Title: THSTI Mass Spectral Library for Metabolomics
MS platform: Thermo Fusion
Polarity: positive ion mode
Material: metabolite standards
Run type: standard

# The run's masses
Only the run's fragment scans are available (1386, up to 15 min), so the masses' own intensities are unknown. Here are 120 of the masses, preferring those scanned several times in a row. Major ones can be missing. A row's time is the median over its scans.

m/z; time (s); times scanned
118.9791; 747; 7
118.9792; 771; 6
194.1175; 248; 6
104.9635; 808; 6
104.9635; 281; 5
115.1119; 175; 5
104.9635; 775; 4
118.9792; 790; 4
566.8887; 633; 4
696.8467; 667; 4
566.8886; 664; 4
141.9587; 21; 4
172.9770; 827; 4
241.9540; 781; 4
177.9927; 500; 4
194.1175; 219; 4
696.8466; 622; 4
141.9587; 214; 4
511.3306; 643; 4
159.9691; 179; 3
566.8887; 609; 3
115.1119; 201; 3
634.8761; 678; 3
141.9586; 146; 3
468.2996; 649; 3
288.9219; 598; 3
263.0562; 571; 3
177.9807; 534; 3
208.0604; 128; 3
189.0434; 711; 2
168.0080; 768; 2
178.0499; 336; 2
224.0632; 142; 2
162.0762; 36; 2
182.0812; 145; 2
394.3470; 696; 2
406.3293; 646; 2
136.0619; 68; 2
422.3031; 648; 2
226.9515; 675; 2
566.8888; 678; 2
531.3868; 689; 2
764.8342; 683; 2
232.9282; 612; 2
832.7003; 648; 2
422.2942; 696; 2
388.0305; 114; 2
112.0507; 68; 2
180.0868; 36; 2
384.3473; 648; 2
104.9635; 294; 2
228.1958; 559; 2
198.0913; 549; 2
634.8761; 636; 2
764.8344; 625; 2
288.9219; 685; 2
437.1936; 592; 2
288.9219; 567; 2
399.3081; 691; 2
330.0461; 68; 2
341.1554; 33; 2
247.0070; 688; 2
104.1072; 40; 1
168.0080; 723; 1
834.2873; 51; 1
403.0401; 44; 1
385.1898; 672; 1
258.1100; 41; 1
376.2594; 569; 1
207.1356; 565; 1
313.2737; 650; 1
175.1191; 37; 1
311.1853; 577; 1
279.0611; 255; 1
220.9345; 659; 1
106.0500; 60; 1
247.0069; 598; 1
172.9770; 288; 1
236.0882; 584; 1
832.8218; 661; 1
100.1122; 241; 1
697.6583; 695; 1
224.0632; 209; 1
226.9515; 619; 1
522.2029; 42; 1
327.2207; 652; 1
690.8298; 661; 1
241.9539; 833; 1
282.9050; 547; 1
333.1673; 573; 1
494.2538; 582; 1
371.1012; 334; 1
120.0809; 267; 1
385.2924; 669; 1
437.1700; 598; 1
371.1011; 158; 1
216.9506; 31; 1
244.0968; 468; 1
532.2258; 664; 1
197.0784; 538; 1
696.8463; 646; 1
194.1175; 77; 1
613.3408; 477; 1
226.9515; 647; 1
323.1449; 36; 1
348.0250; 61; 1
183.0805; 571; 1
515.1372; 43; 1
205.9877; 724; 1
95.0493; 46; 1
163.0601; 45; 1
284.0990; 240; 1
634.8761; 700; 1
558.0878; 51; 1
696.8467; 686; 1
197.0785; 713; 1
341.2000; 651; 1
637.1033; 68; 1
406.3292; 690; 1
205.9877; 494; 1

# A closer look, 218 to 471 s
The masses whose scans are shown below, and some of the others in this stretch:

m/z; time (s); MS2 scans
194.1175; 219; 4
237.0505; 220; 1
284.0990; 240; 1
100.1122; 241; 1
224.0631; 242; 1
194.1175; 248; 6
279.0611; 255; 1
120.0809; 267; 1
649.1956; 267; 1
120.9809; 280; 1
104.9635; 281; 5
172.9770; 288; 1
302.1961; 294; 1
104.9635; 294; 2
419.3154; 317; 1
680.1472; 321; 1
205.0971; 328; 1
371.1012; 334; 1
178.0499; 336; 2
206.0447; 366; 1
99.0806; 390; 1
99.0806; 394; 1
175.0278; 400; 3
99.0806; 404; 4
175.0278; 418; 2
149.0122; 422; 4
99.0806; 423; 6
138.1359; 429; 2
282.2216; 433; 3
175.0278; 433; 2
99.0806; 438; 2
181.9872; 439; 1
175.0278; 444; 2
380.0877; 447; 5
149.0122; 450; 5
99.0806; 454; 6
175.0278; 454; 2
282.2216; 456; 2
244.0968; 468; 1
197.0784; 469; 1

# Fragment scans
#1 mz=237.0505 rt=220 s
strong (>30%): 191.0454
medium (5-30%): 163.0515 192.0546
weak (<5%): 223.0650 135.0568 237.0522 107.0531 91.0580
Ion C10H9N2O5+, likely [M+H]+ of C10H8N2O5; structure open. (p = 0.98).
Annotated peaks: 163.0515 = C8H7N2O2+ (loss of C2H2O3); 191.0454 = C9H7N2O3+ (loss of CH2O2); 192.0546 = C9H8N2O3+•; 237.0522 = C10H9N2O5+ precursor

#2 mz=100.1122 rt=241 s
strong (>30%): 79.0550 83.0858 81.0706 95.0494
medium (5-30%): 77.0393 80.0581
Ion formula C6H14N+; adduct and structure open. Much of the strong signal is not assigned to this ion.

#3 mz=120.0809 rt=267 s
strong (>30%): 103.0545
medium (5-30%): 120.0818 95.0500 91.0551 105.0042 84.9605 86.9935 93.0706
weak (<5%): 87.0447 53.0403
Ion formula probably C8H10N+. Another ion of the same compound would help confirm this. (p = 0.90).
Annotated peaks: 91.0551 = C7H7+ (loss of CH3N); 93.0706 = C7H9+ (loss of HCN); 103.0545 = C8H7+ (loss of NH3); 120.0818 = C8H10N+ precursor

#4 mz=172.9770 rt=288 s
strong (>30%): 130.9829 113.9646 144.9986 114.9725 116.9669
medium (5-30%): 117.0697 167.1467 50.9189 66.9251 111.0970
Likely inorganic or metal-containing ion. (p = 0.80)

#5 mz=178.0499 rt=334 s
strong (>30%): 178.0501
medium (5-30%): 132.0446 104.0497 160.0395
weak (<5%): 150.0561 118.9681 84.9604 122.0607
Ion C9H8NO3+, likely [M+H]+ of C9H7NO3; structure open. (p = 0.96).
Candidates for C9H7NO3 [M+H]+, with the chance of each: 2,3,4-Quinolinetriol, Oc1nc2ccccc2c(O)c1O (0.22); something else (0.78)
Annotated peaks: 104.0497 = C7H6N+ (loss of C2H2O3); 122.0607 = C7H8NO+ (loss of C2O2); 132.0446 = C8H6NO+ (loss of CH2O2); 150.0561 = C8H8NO2+ (loss of CO); 160.0395 = C9H6NO2+ (loss of H2O); 178.0501 = C9H8NO3+ precursor

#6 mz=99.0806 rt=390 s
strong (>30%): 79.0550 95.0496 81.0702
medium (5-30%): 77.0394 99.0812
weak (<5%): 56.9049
Ion C6H11O+, likely [M+H]+ of C6H10O; structure open.

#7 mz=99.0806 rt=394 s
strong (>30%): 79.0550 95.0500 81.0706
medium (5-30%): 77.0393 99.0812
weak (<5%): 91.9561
Ion C6H11O+, likely [M+H]+ of C6H10O; structure open.

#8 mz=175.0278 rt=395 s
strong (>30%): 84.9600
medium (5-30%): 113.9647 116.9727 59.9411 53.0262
Likely inorganic or metal-containing ion. This scan alone may not settle the call. (p = 0.78)

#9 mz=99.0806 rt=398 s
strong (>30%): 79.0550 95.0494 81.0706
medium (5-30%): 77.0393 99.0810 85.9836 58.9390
Ion C6H11O+, likely [M+H]+ of C6H10O; structure open.

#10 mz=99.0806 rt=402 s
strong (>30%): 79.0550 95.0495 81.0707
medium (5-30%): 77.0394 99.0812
Ion C6H11O+, likely [M+H]+ of C6H10O; structure open.

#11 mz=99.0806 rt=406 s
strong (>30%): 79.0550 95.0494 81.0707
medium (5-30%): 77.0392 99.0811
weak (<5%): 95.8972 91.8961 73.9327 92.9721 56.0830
Ion C6H11O+, likely [M+H]+ of C6H10O; structure open.

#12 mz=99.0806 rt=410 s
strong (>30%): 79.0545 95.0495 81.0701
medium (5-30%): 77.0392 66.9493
Ion C6H11O+, likely [M+H]+ of C6H10O; structure open.

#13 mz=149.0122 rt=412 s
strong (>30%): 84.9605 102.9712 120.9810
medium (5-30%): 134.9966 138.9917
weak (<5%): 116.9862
Probably not a sample metabolite as such: calcium adduct ion, CaC3H9O4+. (p = 0.72)

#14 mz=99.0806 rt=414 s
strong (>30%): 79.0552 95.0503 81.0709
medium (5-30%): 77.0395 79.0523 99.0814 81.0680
Ion C6H11O+, likely [M+H]+ of C6H10O; structure open.

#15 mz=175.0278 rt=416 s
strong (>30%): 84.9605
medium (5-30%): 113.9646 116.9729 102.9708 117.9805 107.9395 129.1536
Likely inorganic or metal-containing ion. (p = 0.80)

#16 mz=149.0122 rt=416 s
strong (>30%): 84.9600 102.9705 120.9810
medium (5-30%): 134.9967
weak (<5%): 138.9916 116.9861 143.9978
Probably not a sample metabolite as such: calcium adduct ion, CaC3H9O4+. (p = 0.72)

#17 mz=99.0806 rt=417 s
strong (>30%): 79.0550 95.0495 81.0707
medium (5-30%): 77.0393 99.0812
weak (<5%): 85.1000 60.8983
Ion C6H11O+, likely [M+H]+ of C6H10O; structure open.

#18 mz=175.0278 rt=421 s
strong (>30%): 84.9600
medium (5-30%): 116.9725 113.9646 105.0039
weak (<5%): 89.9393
Likely inorganic or metal-containing ion. This scan alone may not settle the call. (p = 0.78)

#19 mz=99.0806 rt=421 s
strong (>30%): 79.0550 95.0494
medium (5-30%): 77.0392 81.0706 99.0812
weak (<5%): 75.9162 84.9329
Ion C6H11O+, likely [M+H]+ of C6H10O; structure open.

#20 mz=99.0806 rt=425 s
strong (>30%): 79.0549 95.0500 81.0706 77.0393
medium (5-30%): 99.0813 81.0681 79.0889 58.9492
Ion C6H11O+, likely [M+H]+ of C6H10O; structure open.

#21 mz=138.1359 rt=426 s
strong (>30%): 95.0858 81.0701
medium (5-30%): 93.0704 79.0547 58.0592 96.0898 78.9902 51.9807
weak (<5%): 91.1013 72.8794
No confident match or formula.

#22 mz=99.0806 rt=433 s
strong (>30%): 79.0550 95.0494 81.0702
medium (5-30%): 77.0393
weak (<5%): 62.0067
Ion C6H11O+, likely [M+H]+ of C6H10O; structure open.

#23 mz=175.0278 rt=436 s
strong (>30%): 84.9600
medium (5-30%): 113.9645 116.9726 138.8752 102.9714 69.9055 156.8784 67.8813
Likely inorganic or metal-containing ion. (p = 0.80)

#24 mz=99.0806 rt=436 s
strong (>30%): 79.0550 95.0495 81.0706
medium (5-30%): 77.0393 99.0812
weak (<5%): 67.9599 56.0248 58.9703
Ion C6H11O+, likely [M+H]+ of C6H10O; structure open.

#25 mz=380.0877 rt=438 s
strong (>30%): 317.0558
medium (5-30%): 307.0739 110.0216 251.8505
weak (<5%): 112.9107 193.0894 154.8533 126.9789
Formula candidates: C15H20NNaO7P+, score 0.09.

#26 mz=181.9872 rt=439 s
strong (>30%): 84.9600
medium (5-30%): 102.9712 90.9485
Likely inorganic or metal-containing ion. This scan alone may not settle the call. (p = 0.78)

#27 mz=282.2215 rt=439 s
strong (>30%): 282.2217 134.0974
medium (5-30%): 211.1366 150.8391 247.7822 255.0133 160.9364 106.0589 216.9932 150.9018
Ion C20H28N+, likely [M+H]+ of C20H27N; structure open.

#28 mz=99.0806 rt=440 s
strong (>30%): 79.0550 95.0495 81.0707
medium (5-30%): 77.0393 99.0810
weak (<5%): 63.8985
Ion C6H11O+, likely [M+H]+ of C6H10O; structure open.

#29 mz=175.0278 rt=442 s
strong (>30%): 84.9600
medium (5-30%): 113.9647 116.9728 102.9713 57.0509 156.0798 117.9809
Likely inorganic or metal-containing ion. (p = 0.80)

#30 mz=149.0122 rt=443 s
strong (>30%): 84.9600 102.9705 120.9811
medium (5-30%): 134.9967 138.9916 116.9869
Likely inorganic or metal-containing ion. (p = 0.80)

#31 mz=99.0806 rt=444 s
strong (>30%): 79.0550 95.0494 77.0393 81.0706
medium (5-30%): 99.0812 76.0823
Ion C6H11O+, likely [M+H]+ of C6H10O; structure open.

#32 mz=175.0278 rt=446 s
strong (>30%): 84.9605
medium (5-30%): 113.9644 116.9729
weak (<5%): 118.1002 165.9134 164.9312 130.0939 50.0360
Likely inorganic or metal-containing ion. This scan alone may not settle the call. (p = 0.78)

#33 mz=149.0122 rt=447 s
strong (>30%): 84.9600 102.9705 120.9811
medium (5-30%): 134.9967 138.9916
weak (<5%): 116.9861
Likely inorganic or metal-containing ion. (p = 0.80)

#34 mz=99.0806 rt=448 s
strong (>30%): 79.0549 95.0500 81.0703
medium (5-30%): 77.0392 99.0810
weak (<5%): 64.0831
Ion C6H11O+, likely [M+H]+ of C6H10O; structure open.

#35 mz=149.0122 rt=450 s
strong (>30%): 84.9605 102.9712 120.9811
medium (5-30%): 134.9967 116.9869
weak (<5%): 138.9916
Likely inorganic or metal-containing ion. (p = 0.80)

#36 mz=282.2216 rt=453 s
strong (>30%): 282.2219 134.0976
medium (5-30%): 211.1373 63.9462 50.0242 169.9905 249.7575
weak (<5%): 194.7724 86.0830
Ion C20H28N+, likely [M+H]+ of C20H27N; structure open. (p = 0.82).
Annotated peaks: 134.0976 = C9H12N+; 211.1373 = C15H17N+•; 282.2219 = C20H28N+ precursor

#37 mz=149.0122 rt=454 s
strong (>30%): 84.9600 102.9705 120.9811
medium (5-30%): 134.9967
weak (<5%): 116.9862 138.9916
Likely inorganic or metal-containing ion. (p = 0.80)

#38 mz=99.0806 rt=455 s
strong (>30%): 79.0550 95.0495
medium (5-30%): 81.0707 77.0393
Ion C6H11O+, likely [M+H]+ of C6H10O; structure open.

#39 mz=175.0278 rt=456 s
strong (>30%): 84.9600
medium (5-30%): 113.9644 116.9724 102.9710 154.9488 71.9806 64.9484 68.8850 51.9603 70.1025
Likely inorganic or metal-containing ion. (p = 0.80)

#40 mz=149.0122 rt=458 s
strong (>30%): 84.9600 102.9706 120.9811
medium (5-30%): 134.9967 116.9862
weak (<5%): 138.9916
Likely inorganic or metal-containing ion. (p = 0.80)

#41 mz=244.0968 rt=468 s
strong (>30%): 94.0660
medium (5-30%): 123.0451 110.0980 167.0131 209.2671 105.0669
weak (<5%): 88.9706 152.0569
Ion formula probably C14H14NO3+. (p = 0.86).
Annotated peaks: 94.0660 = C6H8N+; 123.0451 = C7H7O2+

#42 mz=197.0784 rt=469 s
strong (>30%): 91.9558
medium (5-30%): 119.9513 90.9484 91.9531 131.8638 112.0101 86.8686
Likely inorganic or metal-containing ion. This scan alone may not settle the call. (p = 0.78)

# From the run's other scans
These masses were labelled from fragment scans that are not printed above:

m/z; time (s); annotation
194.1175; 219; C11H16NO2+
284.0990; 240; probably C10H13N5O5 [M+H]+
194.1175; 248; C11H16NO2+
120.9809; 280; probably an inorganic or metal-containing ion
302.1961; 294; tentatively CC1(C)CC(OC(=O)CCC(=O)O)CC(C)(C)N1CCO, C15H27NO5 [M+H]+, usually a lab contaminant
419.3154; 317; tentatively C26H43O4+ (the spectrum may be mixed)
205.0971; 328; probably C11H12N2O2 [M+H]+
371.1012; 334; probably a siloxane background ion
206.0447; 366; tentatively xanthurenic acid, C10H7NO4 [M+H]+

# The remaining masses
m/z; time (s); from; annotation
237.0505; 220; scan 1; probably C10H8N2O5 [M+H]+
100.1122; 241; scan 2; probably C6H14N+ (the spectrum may be mixed)
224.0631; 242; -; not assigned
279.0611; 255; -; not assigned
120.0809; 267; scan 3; tentatively C8H10N+
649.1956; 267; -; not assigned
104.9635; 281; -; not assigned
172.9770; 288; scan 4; probably an inorganic or metal-containing ion
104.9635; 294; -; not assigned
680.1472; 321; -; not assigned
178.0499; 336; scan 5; probably C9H7NO3 [M+H]+
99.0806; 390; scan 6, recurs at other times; probably C6H10O [M+H]+ (perhaps background, or a peak's tail)
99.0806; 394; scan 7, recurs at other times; probably C6H10O [M+H]+ (perhaps background, or a peak's tail)
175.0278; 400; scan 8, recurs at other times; probably an inorganic or metal-containing ion (perhaps background, or a peak's tail)
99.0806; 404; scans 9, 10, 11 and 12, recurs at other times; probably C6H10O [M+H]+ (perhaps background, or a peak's tail)
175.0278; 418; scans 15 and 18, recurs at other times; probably an inorganic or metal-containing ion (perhaps background, or a peak's tail)
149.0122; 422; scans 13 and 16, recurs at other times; probably a calcium adduct ion (perhaps background, or a peak's tail)
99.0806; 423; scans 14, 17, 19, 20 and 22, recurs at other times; probably C6H10O [M+H]+ (perhaps background, or a peak's tail)
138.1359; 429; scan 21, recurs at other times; not assigned (perhaps background, or a peak's tail)
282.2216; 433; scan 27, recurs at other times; probably C20H27N [M+H]+ (perhaps background, or a peak's tail)
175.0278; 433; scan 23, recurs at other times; probably an inorganic or metal-containing ion (perhaps background, or a peak's tail)
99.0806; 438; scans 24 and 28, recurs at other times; probably C6H10O [M+H]+ (perhaps background, or a peak's tail)
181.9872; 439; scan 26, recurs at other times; probably an inorganic or metal-containing ion (perhaps background, or a peak's tail)
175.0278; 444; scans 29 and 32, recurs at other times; probably an inorganic or metal-containing ion (perhaps background, or a peak's tail)
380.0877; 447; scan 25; not assigned
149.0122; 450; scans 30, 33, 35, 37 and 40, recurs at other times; probably an inorganic or metal-containing ion (perhaps background, or a peak's tail)
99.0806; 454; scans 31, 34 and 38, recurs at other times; probably C6H10O [M+H]+ (perhaps background, or a peak's tail)
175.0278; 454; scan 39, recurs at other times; probably an inorganic or metal-containing ion (perhaps background, or a peak's tail)
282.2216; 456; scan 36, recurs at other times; probably C20H27N [M+H]+ (perhaps background, or a peak's tail)
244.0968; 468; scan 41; tentatively C14H14NO3+
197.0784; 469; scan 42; probably an inorganic or metal-containing ion